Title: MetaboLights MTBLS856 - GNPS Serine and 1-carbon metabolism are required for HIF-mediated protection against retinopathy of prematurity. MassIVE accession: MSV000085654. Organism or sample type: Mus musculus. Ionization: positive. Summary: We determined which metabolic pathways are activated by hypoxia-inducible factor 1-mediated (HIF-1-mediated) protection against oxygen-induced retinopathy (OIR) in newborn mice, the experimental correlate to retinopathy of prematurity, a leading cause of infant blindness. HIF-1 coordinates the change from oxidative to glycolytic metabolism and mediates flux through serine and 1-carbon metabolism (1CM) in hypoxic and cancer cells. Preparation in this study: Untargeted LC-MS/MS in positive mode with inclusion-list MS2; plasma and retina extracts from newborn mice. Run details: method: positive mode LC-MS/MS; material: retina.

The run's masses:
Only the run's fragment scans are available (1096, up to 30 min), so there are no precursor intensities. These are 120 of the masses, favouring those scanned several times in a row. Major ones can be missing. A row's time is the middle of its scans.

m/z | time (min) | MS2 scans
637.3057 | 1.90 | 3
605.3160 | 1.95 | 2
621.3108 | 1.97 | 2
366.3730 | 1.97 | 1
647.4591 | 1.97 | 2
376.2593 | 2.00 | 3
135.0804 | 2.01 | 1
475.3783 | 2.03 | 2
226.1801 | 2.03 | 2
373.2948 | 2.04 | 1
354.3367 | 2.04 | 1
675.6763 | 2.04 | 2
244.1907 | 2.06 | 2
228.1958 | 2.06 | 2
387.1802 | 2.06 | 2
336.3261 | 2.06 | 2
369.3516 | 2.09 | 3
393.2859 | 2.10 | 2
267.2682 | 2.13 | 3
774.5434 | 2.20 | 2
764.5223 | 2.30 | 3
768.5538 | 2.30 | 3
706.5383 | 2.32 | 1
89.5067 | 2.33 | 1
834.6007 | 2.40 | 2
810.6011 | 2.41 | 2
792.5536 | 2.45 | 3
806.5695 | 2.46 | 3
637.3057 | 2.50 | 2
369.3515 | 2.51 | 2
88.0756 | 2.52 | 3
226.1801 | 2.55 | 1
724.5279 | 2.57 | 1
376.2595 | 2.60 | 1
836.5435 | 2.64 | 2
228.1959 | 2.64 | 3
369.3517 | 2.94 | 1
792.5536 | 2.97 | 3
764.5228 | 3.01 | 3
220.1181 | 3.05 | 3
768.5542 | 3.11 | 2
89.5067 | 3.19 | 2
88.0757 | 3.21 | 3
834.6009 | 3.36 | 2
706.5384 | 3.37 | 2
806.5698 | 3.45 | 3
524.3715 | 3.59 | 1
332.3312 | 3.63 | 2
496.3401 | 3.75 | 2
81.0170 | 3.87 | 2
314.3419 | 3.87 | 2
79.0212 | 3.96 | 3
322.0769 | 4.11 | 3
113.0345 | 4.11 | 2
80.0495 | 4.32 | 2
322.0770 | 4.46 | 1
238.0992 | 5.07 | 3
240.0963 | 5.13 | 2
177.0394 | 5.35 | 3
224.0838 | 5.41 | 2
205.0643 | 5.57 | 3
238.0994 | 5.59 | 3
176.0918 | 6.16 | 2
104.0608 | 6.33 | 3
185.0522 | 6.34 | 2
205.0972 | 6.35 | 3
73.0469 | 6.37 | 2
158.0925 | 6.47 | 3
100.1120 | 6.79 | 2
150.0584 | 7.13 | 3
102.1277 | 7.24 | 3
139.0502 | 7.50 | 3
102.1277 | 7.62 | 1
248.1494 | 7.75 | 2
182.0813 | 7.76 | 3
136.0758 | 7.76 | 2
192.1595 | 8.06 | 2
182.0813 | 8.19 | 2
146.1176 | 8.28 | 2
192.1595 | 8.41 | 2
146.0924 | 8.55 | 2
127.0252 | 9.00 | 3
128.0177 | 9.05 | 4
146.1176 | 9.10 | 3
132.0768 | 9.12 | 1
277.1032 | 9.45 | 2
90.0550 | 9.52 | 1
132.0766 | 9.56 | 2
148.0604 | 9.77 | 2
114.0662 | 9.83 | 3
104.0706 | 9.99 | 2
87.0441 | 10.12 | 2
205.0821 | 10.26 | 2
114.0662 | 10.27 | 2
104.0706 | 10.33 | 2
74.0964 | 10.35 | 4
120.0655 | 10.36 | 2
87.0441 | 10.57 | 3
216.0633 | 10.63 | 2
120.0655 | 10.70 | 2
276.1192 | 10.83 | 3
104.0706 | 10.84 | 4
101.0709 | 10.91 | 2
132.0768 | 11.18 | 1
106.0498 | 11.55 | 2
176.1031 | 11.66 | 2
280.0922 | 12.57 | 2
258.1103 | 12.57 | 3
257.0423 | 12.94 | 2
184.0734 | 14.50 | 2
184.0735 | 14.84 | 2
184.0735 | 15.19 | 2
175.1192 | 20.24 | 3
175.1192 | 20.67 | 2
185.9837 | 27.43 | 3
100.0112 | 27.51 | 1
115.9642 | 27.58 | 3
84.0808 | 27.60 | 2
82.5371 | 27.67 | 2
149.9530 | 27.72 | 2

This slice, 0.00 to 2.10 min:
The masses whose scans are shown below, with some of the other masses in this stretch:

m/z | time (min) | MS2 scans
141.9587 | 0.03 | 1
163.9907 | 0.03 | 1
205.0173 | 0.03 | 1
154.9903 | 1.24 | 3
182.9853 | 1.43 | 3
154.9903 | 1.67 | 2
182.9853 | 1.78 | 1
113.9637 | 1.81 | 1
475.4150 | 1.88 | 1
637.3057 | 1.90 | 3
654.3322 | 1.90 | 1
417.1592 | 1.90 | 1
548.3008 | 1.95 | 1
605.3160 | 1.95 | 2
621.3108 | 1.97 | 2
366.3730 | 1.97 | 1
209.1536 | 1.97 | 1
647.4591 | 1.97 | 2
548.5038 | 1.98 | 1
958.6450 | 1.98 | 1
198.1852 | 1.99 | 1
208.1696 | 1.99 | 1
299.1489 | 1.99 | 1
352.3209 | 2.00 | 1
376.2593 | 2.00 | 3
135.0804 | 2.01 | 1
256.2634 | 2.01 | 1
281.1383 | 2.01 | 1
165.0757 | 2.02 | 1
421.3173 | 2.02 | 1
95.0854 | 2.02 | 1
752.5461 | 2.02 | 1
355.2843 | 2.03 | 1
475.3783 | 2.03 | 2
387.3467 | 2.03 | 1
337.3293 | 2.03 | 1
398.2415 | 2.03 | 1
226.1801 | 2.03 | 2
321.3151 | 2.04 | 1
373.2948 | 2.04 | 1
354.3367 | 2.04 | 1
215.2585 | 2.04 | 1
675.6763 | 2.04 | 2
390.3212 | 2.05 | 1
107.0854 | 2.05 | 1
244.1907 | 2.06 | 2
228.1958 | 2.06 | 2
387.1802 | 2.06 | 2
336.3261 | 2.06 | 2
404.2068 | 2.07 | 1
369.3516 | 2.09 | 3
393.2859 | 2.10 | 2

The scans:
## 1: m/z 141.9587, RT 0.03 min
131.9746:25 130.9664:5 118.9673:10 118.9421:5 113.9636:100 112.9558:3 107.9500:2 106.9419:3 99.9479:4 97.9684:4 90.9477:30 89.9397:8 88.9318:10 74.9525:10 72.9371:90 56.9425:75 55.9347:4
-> Likely inorganic or metal-containing ion. Confidence 0.80.

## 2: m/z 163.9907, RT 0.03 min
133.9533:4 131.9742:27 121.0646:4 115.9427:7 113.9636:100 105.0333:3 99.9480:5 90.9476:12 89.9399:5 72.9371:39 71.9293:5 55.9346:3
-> Likely inorganic or metal-containing ion. Confidence 0.80.

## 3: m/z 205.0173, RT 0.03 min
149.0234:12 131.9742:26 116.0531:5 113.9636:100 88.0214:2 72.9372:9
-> Likely inorganic or metal-containing ion. Confidence 0.80.

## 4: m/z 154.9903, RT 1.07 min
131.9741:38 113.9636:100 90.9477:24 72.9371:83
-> Likely inorganic or metal-containing ion. Confidence 0.80.

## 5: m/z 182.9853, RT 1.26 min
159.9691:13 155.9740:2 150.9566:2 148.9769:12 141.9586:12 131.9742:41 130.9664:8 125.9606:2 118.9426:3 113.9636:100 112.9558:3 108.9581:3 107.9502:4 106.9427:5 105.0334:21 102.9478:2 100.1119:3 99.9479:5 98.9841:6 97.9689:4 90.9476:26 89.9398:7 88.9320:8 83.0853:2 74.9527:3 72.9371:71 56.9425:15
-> Likely inorganic or metal-containing ion. Confidence 0.80.

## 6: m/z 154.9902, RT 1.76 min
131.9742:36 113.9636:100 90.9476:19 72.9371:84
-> Likely inorganic or metal-containing ion. Confidence 0.80.

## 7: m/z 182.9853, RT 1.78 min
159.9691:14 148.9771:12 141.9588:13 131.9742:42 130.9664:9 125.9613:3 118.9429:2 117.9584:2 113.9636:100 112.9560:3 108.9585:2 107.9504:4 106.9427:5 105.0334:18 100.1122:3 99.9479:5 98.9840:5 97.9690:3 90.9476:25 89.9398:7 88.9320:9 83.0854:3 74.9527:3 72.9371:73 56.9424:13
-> Likely inorganic or metal-containing ion. Confidence 0.80.

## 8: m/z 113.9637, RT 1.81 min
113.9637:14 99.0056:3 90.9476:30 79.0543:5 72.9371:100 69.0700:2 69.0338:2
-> Likely iron adduct ion: FeC2H4NO+. Confidence 0.97.

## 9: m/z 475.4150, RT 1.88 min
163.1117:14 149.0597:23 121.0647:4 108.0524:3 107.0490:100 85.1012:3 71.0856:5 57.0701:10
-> Likely octadecyl 3-(3-tert-butyl-4-hydroxyphenyl)propanoate, CCCCCCCCCCCCCCCCCCOC(=O)CCc1ccc(O)c(C(C)(C)C)c1 or a close isomer (C31H54O3, [M+H]+). Confidence 0.70. Likely class: Fatty Acyls.
Peak assignments:
- 57.0701: C4H9+
- 71.0856: C5H11+
- 107.0490: C7H7O+
- 121.0647: C8H9O+
- 149.0597: C9H9O2+
- 163.1117: C11H15O+

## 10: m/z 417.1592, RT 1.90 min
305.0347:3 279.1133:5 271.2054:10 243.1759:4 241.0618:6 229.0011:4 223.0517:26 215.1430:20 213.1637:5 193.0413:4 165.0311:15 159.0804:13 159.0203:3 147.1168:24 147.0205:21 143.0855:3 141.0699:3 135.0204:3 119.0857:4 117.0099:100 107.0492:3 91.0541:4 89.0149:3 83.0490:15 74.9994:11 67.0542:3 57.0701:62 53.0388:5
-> [M+H]+ of C19H30O6P2; best candidate, uncertain: CC(C)(C)c1ccc(OP2OCC3(COP(O)OC3)CO2)c(C(C)(C)C)c1. Confidence 0.61.
Possible structures for C19H30O6P2 [M+H]+ (probability):
- CC(C)(C)c1ccc(OP2OCC3(COP(O)OC3)CO2)c(C(C)(C)C)c1: 0.61
- other: 0.39
Peak assignments:
- 53.0388: C4H5+
- 57.0701: C4H9+
- 83.0490: C5H7O+
- 91.0541: C7H7+
- 119.0857: C9H11+
- 147.0205: C5H8O3P+
- 147.1168: C11H15+
- 159.0804: C11H11O+
- 213.1637: C16H21+
- 215.1430: C15H19O+
- 223.0517: C11H12O3P+
- 279.1133: C15H20O3P+

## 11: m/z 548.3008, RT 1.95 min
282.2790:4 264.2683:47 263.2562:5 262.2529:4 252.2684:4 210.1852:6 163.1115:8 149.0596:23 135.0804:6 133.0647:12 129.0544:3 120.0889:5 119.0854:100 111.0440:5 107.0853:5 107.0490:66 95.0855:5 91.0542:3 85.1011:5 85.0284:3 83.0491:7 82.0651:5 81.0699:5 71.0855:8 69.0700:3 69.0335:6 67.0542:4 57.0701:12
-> Ion formula probably C26H47NO9P+. This spectrum alone may not be enough to confirm it. Confidence 0.53.
Peak assignments:
- 57.0701: C4H9+
- 67.0542: C5H7+
- 69.0335: C4H5O+
- 71.0855: C5H11+
- 81.0699: C6H9+
- 82.0651: C5H8N+
- 83.0491: C5H7O+
- 85.1011: C6H13+
- 95.0855: C7H11+
- 107.0490: C7H7O+
- 107.0853: C8H11+
- 111.0440: C6H7O2+
- 119.0854: C9H11+
- 133.0647: C9H9O+
- 135.0804: C9H11O+
- 149.0596: C9H9O2+
- 163.1115: C11H15O+
- 210.1852: C13H24NO+
- 252.2684: C17H34N+
- 262.2529: C18H32N+
- 264.2683: C18H34N+

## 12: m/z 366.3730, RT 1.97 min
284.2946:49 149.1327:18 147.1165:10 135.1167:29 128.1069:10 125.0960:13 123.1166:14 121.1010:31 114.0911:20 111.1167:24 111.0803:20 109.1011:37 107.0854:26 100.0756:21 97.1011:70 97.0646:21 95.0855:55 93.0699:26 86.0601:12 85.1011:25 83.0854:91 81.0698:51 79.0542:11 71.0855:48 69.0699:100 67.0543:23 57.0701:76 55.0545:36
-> Ion C24H48NO+, likely [M+H]+ of C24H47NO; structure open. Confidence 0.93.
Peak assignments:
- 55.0545: C4H7+
- 57.0701: C4H9+
- 67.0543: C5H7+
- 69.0699: C5H9+
- 71.0855: C5H11+
- 79.0542: C6H7+
- 81.0698: C6H9+
- 83.0854: C6H11+
- 85.1011: C6H13+
- 86.0601: C4H8NO+
- 93.0699: C7H9+
- 95.0855: C7H11+
- 97.0646: C6H9O+
- 97.1011: C7H13+
- 100.0756: C5H10NO+
- 107.0854: C8H11+
- 109.1011: C8H13+
- 111.0803: C7H11O+
- 111.1167: C8H15+
- 114.0911: C6H12NO+
- 121.1010: C9H13+
- 123.1166: C9H15+
- 125.0960: C8H13O+
- 128.1069: C7H14NO+
- 135.1167: C10H15+
- 147.1165: C11H15+
- 149.1327: C11H17+
- 284.2946: C18H38NO+ loss of C6H10

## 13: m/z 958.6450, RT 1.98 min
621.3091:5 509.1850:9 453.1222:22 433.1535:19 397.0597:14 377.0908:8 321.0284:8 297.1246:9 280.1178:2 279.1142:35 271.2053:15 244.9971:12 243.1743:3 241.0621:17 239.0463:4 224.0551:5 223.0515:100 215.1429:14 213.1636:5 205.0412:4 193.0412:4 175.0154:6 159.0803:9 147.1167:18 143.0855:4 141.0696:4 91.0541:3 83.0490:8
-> Low-mass fragments fit 147.1167 C11H15+, 83.0490 C5H7O+.

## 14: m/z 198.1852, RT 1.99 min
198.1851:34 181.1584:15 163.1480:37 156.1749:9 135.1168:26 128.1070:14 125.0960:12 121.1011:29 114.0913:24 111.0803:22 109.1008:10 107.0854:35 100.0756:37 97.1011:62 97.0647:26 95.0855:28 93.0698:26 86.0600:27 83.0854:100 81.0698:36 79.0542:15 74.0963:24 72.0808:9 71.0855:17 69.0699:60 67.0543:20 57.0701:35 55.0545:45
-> Ion formula C12H24NO+; adduct and structure open. Confidence 1.00. Likely class: Fatty Acyls.
Possible structures for C12H25NO2 [M+H-H2O]+ (probability):
- 3-hydroxydodecanamide, CCCCCCCCCC(O)CC(N)=O: 0.07
- CCCCCCC(O)CCCCC(N)=O (in silico): 0.03
- other: 0.90
Peak assignments:
- 55.0545: C4H7+
- 57.0701: C4H9+
- 67.0543: C5H7+
- 69.0699: C5H9+
- 71.0855: C5H11+
- 72.0808: C4H10N+
- 74.0963: C4H12N+
- 79.0542: C6H7+
- 81.0698: C6H9+
- 83.0854: C6H11+
- 86.0600: C4H8NO+
- 93.0698: C7H9+
- 95.0855: C7H11+
- 97.0647: C6H9O+
- 97.1011: C7H13+
- 100.0756: C5H10NO+ loss of C7H14
- 107.0854: C8H11+
- 109.1008: C8H13+ loss of C4H11NO
- 111.0803: C7H11O+ loss of C5H13N
- 114.0913: C6H12NO+ loss of C6H12
- 121.1011: C9H13+
- 125.0960: C8H13O+ loss of C4H11N
- 128.1070: C7H14NO+ loss of C5H10
- 135.1168: C10H15+
- 156.1749: C10H22N+ loss of C2H2O
- 163.1480: C12H19+ loss of H2O + NH3
- 181.1584: C12H21O+ loss of NH3
- 198.1851: precursor

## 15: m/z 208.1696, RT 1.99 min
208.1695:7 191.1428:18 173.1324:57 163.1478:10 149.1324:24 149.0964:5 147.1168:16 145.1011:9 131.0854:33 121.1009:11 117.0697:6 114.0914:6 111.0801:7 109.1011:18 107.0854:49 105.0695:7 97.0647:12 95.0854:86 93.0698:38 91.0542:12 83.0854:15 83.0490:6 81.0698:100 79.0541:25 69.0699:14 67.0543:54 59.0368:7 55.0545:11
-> Ion formula C13H22NO+; adduct and structure open. Confidence 0.97.
Peak assignments:
- 55.0545: C4H7+
- 67.0543: C5H7+
- 69.0699: C5H9+
- 79.0541: C6H7+
- 81.0698: C6H9+
- 83.0490: C5H7O+
- 83.0854: C6H11+
- 91.0542: C7H7+
- 93.0698: C7H9+
- 95.0854: C7H11+
- 97.0647: C6H9O+
- 105.0695: C8H9+
- 107.0854: C8H11+
- 109.1011: C8H13+ loss of C5H9NO
- 111.0801: C7H11O+ loss of C6H11N
- 114.0914: C6H12NO+ loss of C7H10
- 121.1009: C9H13+ loss of C4H9NO
- 131.0854: C10H11+
- 145.1011: C11H13+
- 147.1168: C11H15+ loss of C2H7NO
- 149.0964: C10H13O+ loss of C3H9N
- 149.1324: C11H17+ loss of C2H5NO
- 163.1478: C12H19+ loss of CH3NO
- 173.1324: C13H17+ loss of H2O + NH3
- 191.1428: C13H19O+ loss of NH3
- 208.1695: precursor

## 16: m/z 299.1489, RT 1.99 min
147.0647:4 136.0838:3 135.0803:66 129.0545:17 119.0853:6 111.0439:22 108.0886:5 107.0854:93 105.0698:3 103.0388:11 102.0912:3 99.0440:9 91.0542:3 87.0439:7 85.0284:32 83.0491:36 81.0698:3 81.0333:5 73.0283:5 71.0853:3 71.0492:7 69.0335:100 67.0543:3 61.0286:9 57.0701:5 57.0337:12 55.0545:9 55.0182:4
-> Ion C15H23O6+, likely [M+H]+ of C15H22O6; structure open. Confidence 0.97.
Possible structures for C15H22O6 [M+H]+ (probability):
- Cc1ccc(C2OCC(O)C(C(O)C(O)CO)O2)cc1C: 0.14
- Cc1ccc(C2OC(CO)C(O)C(C(O)CO)O2)cc1C: 0.11
- Cc1ccc(C2OCC(O)C(C(O)C(O)CO)O2)c(C)c1: 0.05
- other: 0.70
Peak assignments:
- 55.0182: C3H3O+
- 55.0545: C4H7+
- 57.0337: C3H5O+
- 57.0701: C4H9+
- 61.0286: C2H5O2+
- 69.0335: C4H5O+
- 71.0492: C4H7O+
- 73.0283: C3H5O2+
- 81.0333: C5H5O+
- 83.0491: C5H7O+
- 85.0284: C4H5O2+
- 87.0439: C4H7O2+
- 99.0440: C5H7O2+
- 103.0388: C4H7O3+
- 107.0854: C8H11+
- 111.0439: C6H7O2+
- 119.0853: C9H11+
- 129.0545: C6H9O3+
- 135.0803: C9H11O+

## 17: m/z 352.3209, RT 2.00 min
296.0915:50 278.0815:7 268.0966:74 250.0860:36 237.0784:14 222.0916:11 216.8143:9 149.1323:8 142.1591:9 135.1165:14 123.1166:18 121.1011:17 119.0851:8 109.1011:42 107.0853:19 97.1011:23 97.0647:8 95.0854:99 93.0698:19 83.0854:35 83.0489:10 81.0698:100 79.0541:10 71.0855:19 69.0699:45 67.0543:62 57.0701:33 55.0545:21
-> Ion formula C22H42NO2+; adduct and structure open. Confidence 0.99.
Peak assignments:
- 55.0545: C4H7+
- 57.0701: C4H9+
- 67.0543: C5H7+
- 69.0699: C5H9+
- 71.0855: C5H11+
- 79.0541: C6H7+
- 81.0698: C6H9+
- 83.0489: C5H7O+
- 83.0854: C6H11+
- 93.0698: C7H9+
- 95.0854: C7H11+
- 97.0647: C6H9O+
- 97.1011: C7H13+
- 107.0853: C8H11+
- 109.1011: C8H13+
- 119.0851: C9H11+
- 121.1011: C9H13+
- 123.1166: C9H15+
- 135.1165: C10H15+
- 142.1591: C9H20N+
- 149.1323: C11H17+

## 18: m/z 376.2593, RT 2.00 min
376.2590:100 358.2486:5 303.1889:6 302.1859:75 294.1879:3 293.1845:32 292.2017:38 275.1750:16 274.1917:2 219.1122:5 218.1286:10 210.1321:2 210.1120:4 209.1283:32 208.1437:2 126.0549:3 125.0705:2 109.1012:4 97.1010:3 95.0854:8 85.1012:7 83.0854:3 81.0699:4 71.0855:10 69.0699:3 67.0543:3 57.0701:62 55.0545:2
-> Ion formula C21H34N3O3+; adduct and structure open. Confidence 0.97. Likely class: Benzene and substituted derivatives.
Peak assignments:
- 57.0701: C4H9+
- 71.0855: C5H11+
- 81.0699: C6H9+
- 83.0854: C6H11+
- 85.1012: C6H13+
- 95.0854: C7H11+
- 97.1010: C7H13+
- 109.1012: C8H13+
- 126.0549: C6H8NO2+
- 209.1283: C11H17N2O2+
- 210.1120: C11H16NO3+
- 218.1286: C12H16N3O+
- 219.1122: C12H15N2O2+
- 275.1750: C16H23N2O2+
- 292.2017: C16H26N3O2+ loss of C5H8O
- 302.1859: C17H24N3O2+ loss of C4H10O
- 358.2486: C21H32N3O2+ loss of H2O
- 376.2590: precursor

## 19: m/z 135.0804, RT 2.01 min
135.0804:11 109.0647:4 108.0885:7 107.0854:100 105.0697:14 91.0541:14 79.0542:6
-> Ion formula C9H11O+; adduct and structure open. Confidence 1.00. Likely class: Benzene and substituted derivatives.
Peak assignments:
- 79.0542: C6H7+ loss of C3H4O
- 91.0541: C7H7+ loss of C2H4O
- 105.0697: C8H9+ loss of CH2O
- 107.0854: C8H11+ loss of CO
- 109.0647: C7H9O+ loss of C2H2
- 135.0804: precursor

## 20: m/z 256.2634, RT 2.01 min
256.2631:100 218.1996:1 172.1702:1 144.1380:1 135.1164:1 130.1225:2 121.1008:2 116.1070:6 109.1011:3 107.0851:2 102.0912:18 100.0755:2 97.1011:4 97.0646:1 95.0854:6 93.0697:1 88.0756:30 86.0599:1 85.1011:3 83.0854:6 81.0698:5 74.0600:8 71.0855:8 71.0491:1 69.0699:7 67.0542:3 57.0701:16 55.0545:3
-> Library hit: Palmitamide; C16H33NO; [M+H]+; C(CCCCCCCCCCCCCC)C(N)=O. Lipid shorthand: FA 16:0 amide. Chain isomers are possible. Belongs to Lipids and lipid-like molecules / Fatty Acyls.
Peak assignments:
- 55.0545: C4H7+
- 57.0701: C4H9+
- 69.0699: C5H9+
- 71.0491: C4H7O+
- 71.0855: C5H11+
- 74.0600: C3H8NO+
- 81.0698: C6H9+
- 83.0854: C6H11+
- 85.1011: C6H13+
- 86.0599: C4H8NO+
- 88.0756: C4H10NO+
- 95.0854: C7H11+
- 97.1011: C7H13+
- 100.0755: C5H10NO+
- 102.0912: C5H12NO+
- 109.1011: C8H13+
- 116.1070: C6H14NO+
- 121.1008: C9H13+
- 130.1225: C7H16NO+
- 144.1380: C8H18NO+
- 172.1702: C10H22NO+ loss of C6H12
- 256.2631: precursor

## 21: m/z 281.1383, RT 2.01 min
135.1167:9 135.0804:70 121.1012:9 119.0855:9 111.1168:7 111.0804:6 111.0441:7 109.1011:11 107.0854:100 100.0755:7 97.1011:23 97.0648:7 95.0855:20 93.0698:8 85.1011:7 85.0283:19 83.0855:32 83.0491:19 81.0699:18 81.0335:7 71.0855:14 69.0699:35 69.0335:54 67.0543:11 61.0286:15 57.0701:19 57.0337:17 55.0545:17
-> Appears at about the same time as scan 16, and together they fit one molecule, C15H22O6, as [M+H]+ there and [M+H-H2O]+ here. The ion is then C15H21O5+.
Possible structures for C15H22O6 [M+H-H2O]+ (probability):
- Cc1ccc(C2OC(CO)C(O)C(C(O)CO)O2)cc1C: 0.20
- Cc1ccc(C2OCC(O)C(C(O)C(O)CO)O2)c(C)c1: 0.05
- OCC(O)C1OC2(C=C3CCCC3=CC2)OC(CO)C1O: 0.03
- other: 0.72
Peak assignments:
- 55.0545: C4H7+
- 57.0337: C3H5O+
- 57.0701: C4H9+
- 61.0286: C2H5O2+
- 67.0543: C5H7+
- 69.0335: C4H5O+
- 69.0699: C5H9+
- 71.0855: C5H11+
- 81.0335: C5H5O+
- 81.0699: C6H9+
- 83.0491: C5H7O+
- 83.0855: C6H11+
- 85.0283: C4H5O2+
- 85.1011: C6H13+
- 93.0698: C7H9+
- 95.0855: C7H11+
- 97.0648: C6H9O+
- 97.1011: C7H13+
- 107.0854: C8H11+
- 109.1011: C8H13+
- 111.0441: C6H7O2+
- 111.0804: C7H11O+
- 111.1168: C8H15+
- 119.0855: C9H11+
- 121.1012: C9H13+
- 135.0804: C9H11O+
- 135.1167: C10H15+

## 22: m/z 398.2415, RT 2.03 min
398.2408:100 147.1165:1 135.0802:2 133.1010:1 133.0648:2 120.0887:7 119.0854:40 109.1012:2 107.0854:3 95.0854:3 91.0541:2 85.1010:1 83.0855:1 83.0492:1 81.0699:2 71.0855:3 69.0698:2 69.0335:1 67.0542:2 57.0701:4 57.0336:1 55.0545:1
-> [M+Na]+ of C21H33N3O3; best candidate, uncertain: CC(C)(C)C(=O)Nc1cc(NC(=O)C(C)(C)C)cc(NC(=O)C(C)(C)C)c1. Confidence 0.61. Likely class: Benzene and substituted derivatives. Another ion of the same compound would help confirm this.
Peak assignments:
- 57.0701: C4H9+
- 67.0542: C5H7+
- 69.0698: C5H9+
- 71.0855: C5H11+
- 81.0699: C6H9+
- 95.0854: C7H11+
- 107.0854: C8H11+
- 109.1012: C8H13+
- 119.0854: C9H11+
- 135.0802: C9H11O+
- 398.2408: precursor

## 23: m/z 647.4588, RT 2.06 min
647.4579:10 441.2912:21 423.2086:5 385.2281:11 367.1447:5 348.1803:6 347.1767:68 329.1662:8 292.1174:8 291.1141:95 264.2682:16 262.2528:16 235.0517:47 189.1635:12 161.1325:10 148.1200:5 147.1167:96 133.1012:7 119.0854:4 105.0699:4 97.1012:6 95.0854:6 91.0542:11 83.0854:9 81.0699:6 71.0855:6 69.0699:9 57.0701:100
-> Ion C42H64O3P+, likely [M+H]+ of C42H63O3P; structure open. Confidence 0.94. Likely class: Benzene and substituted derivatives.
Peak assignments:
- 57.0701: C4H9+
- 69.0699: C5H9+
- 71.0855: C5H11+
- 81.0699: C6H9+
- 83.0854: C6H11+
- 91.0542: C7H7+
- 95.0854: C7H11+
- 97.1012: C7H13+
- 105.0699: C8H9+
- 119.0854: C9H11+
- 133.1012: C10H13+
- 147.1167: C11H15+
- 161.1325: C12H17+
- 189.1635: C14H21+
- 235.0517: C12H12O3P+
- 291.1141: C16H20O3P+
- 347.1767: C20H28O3P+
- 367.1447: C22H24O3P+
- 423.2086: C26H32O3P+
- 647.4579: precursor

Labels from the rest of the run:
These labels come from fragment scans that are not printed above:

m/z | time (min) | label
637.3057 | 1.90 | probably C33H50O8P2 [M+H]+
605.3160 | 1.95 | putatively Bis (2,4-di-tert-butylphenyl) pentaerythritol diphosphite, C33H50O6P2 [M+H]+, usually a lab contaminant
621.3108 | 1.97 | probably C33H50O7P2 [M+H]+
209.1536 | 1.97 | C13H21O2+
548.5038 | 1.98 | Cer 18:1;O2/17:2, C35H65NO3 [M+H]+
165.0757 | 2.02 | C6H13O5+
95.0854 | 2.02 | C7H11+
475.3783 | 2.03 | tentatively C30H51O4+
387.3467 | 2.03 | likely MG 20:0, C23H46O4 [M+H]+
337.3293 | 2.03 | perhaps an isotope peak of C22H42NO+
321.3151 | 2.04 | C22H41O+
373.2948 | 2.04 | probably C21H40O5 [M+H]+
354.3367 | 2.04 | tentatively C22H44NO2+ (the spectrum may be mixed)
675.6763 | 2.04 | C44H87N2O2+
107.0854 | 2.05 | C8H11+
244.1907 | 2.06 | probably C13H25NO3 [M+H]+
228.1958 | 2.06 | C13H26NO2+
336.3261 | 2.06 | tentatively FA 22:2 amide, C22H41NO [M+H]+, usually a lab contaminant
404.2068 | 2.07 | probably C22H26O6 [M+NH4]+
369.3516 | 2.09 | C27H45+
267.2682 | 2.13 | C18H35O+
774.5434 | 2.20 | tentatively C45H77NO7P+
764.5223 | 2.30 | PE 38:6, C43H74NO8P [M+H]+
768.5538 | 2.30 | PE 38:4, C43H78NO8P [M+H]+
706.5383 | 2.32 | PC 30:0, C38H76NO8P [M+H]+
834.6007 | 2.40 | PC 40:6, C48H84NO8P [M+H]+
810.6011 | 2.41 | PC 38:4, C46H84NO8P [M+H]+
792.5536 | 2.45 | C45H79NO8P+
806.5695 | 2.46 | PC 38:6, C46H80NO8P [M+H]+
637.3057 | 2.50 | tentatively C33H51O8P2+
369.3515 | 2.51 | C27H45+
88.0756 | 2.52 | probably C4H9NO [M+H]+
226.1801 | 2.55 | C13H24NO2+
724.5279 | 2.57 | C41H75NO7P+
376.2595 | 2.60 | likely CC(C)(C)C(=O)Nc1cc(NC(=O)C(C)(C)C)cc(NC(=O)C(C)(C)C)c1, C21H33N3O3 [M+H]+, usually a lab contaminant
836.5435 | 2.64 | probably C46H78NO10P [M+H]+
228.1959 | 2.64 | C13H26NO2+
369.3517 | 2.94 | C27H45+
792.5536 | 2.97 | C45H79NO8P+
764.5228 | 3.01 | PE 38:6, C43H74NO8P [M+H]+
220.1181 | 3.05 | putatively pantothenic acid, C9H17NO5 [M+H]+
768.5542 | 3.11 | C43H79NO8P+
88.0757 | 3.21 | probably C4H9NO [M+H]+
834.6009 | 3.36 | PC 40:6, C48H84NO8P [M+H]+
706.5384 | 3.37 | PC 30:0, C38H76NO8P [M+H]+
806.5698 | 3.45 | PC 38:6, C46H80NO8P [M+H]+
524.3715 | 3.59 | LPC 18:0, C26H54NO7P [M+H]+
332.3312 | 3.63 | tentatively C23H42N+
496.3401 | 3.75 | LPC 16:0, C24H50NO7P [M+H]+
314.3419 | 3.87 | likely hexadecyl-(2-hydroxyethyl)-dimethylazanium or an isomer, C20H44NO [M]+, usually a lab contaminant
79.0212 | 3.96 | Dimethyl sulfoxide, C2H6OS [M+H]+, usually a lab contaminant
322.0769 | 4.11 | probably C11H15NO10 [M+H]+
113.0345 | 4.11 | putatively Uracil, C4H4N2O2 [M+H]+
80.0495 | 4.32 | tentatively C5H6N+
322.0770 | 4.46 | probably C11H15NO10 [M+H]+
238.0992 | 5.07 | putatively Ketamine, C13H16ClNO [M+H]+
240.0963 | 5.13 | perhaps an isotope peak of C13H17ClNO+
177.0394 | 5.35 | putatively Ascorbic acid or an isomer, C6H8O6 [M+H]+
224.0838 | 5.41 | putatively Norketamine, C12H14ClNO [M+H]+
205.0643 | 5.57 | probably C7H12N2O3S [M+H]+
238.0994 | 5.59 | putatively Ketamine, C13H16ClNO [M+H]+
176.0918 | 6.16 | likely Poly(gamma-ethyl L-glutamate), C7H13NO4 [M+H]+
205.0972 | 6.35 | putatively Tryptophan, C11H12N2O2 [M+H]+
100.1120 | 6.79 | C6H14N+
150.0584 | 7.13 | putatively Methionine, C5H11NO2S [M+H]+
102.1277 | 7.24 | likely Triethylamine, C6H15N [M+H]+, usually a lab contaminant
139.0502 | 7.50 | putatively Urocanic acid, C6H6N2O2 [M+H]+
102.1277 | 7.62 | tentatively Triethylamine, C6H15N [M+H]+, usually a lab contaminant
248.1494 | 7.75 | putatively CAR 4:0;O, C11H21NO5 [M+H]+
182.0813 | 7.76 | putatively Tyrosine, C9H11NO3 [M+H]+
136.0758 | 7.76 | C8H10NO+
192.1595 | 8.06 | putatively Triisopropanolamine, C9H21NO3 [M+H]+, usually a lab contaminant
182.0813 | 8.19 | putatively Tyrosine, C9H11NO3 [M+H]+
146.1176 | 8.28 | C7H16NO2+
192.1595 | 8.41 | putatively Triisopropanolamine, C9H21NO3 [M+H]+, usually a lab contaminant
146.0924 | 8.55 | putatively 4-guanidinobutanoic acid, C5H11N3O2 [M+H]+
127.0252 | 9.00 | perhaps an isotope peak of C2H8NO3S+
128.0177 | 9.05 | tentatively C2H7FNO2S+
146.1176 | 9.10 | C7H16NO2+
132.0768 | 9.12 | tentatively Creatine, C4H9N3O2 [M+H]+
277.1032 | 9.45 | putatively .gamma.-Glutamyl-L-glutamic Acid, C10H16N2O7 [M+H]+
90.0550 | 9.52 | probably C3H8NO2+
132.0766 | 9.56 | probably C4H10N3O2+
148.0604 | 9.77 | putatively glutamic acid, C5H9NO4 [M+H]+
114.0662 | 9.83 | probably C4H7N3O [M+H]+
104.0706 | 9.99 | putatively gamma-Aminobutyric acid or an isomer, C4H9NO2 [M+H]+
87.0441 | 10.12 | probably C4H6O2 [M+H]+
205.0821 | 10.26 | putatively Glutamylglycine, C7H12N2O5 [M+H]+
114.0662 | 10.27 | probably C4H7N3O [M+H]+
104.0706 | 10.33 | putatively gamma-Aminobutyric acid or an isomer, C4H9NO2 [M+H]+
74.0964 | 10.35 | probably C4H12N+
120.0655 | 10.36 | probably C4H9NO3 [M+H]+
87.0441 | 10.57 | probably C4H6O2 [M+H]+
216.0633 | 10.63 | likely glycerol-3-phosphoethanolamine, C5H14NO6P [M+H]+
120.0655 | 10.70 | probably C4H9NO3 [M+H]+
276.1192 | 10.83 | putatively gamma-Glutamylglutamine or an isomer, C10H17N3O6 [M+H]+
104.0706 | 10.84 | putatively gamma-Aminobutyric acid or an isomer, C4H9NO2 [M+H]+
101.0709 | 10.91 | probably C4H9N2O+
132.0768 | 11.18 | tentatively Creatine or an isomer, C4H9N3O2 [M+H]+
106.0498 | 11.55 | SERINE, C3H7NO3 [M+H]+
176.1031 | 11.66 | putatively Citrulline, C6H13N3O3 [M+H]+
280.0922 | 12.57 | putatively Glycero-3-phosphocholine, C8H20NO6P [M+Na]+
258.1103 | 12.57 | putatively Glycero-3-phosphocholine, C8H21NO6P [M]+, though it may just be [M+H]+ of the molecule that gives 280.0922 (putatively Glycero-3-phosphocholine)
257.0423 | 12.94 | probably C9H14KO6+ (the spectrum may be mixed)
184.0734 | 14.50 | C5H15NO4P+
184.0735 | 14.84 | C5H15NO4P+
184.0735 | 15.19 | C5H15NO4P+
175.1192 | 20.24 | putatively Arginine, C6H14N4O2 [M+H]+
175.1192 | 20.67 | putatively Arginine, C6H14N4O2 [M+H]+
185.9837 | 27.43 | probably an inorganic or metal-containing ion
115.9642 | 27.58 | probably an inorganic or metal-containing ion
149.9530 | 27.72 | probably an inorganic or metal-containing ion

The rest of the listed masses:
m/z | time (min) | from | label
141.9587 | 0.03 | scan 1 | probably an inorganic or metal-containing ion
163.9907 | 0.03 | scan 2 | probably an inorganic or metal-containing ion
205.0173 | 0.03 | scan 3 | probably an inorganic or metal-containing ion
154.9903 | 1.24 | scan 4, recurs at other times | probably an inorganic or metal-containing ion (perhaps background, or a peak's tail)
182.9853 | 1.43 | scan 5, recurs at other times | probably an inorganic or metal-containing ion (perhaps background, or a peak's tail)
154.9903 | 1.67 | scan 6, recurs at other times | probably an inorganic or metal-containing ion (perhaps background, or a peak's tail)
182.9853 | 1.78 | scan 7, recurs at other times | probably an inorganic or metal-containing ion (perhaps background, or a peak's tail)
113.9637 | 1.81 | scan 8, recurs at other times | probably an iron adduct ion (perhaps background, or a peak's tail)
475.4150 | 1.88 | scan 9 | likely octadecyl 3-(3-tert-butyl-4-hydroxyphenyl)propanoate or an isomer, C31H54O3 [M+H]+, usually a lab contaminant
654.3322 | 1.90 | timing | probably [M+NH4]+ of the molecule that gives 637.3057 (C33H50O8P2)
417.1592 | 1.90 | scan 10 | tentatively CC(C)(C)c1ccc(OP2OCC3(COP(O)OC3)CO2)c(C(C)(C)C)c1, C19H30O6P2 [M+H]+, usually a lab contaminant
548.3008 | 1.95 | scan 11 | tentatively C26H47NO9P+
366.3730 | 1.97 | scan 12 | probably C24H47NO [M+H]+
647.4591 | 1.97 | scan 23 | probably C42H63O3P [M+H]+
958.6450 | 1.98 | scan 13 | no label
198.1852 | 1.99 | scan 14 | C12H24NO+
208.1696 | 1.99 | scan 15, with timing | probably [M+H-2H2O]+ of the molecule that gives 244.1907 (C13H25NO3)
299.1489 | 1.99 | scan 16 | probably C15H22O6 [M+H]+
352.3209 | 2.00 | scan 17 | C22H42NO2+
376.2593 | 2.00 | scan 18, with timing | probably [M+H]+ of the molecule that gives 398.2415 (C21H33N3O3), usually a lab contaminant
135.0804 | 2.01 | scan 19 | C9H11O+
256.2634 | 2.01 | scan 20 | putatively Palmitamide or an isomer, C16H33NO [M+H]+, usually a lab contaminant
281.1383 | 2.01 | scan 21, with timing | probably [M+H-H2O]+ of the molecule that gives 299.1489 (C15H22O6)
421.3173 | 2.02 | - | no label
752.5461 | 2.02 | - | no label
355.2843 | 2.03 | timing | probably [M+H-H2O]+ of the molecule that gives 373.2948 (C21H40O5)
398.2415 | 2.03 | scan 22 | tentatively CC(C)(C)C(=O)Nc1cc(NC(=O)C(C)(C)C)cc(NC(=O)C(C)(C)C)c1, C21H33N3O3 [M+Na]+, usually a lab contaminant
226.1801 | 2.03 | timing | probably [M+H-H2O]+ of the molecule that gives 244.1907 (C13H25NO3)
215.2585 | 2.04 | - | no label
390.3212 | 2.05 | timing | probably [M+NH4]+ of the molecule that gives 373.2948 (C21H40O5)
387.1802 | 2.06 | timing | probably [M+H]+ of the molecule that gives 404.2068 (C22H26O6)
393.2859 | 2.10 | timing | probably [M+NH4]+ of the molecule that gives 398.2415 (C21H33N3O3), usually a lab contaminant
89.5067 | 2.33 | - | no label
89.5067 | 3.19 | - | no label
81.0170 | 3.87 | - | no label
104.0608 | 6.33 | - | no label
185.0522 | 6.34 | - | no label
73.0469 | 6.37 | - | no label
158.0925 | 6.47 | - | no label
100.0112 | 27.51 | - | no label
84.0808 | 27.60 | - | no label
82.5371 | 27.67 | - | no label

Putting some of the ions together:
- At 1.90 min, 2 masses probably come from one molecule, C33H50O8P2: 637.3057 [M+H]+ and 654.3322 [M+NH4]+.
- At 1.99 min, 2 masses probably come from one molecule, C15H22O6: 299.1489 [M+H]+ and 281.1383 [M+H-H2O]+.
- At 2.03 min, 3 masses probably come from one molecule, tentatively CC(C)(C)C(=O)Nc1cc(NC(=O)C(C)(C)C)cc(NC(=O)C(C)(C)C)c1 (C21H33N3O3), usually a lab contaminant: 398.2415 [M+Na]+, 376.2593 [M+H]+ and 393.2859 [M+NH4]+.
- At 2.04 min, 3 masses probably come from one molecule, C21H40O5: 373.2948 [M+H]+, 390.3212 [M+NH4]+ and 355.2843 [M+H-H2O]+.
- At 2.06 min, 3 masses probably come from one molecule, C13H25NO3: 244.1907 [M+H]+, 226.1801 [M+H-H2O]+ and 208.1696 [M+H-2H2O]+.
- At 2.07 min, 2 masses probably come from one molecule, C22H26O6: 404.2068 [M+NH4]+ and 387.1802 [M+H]+.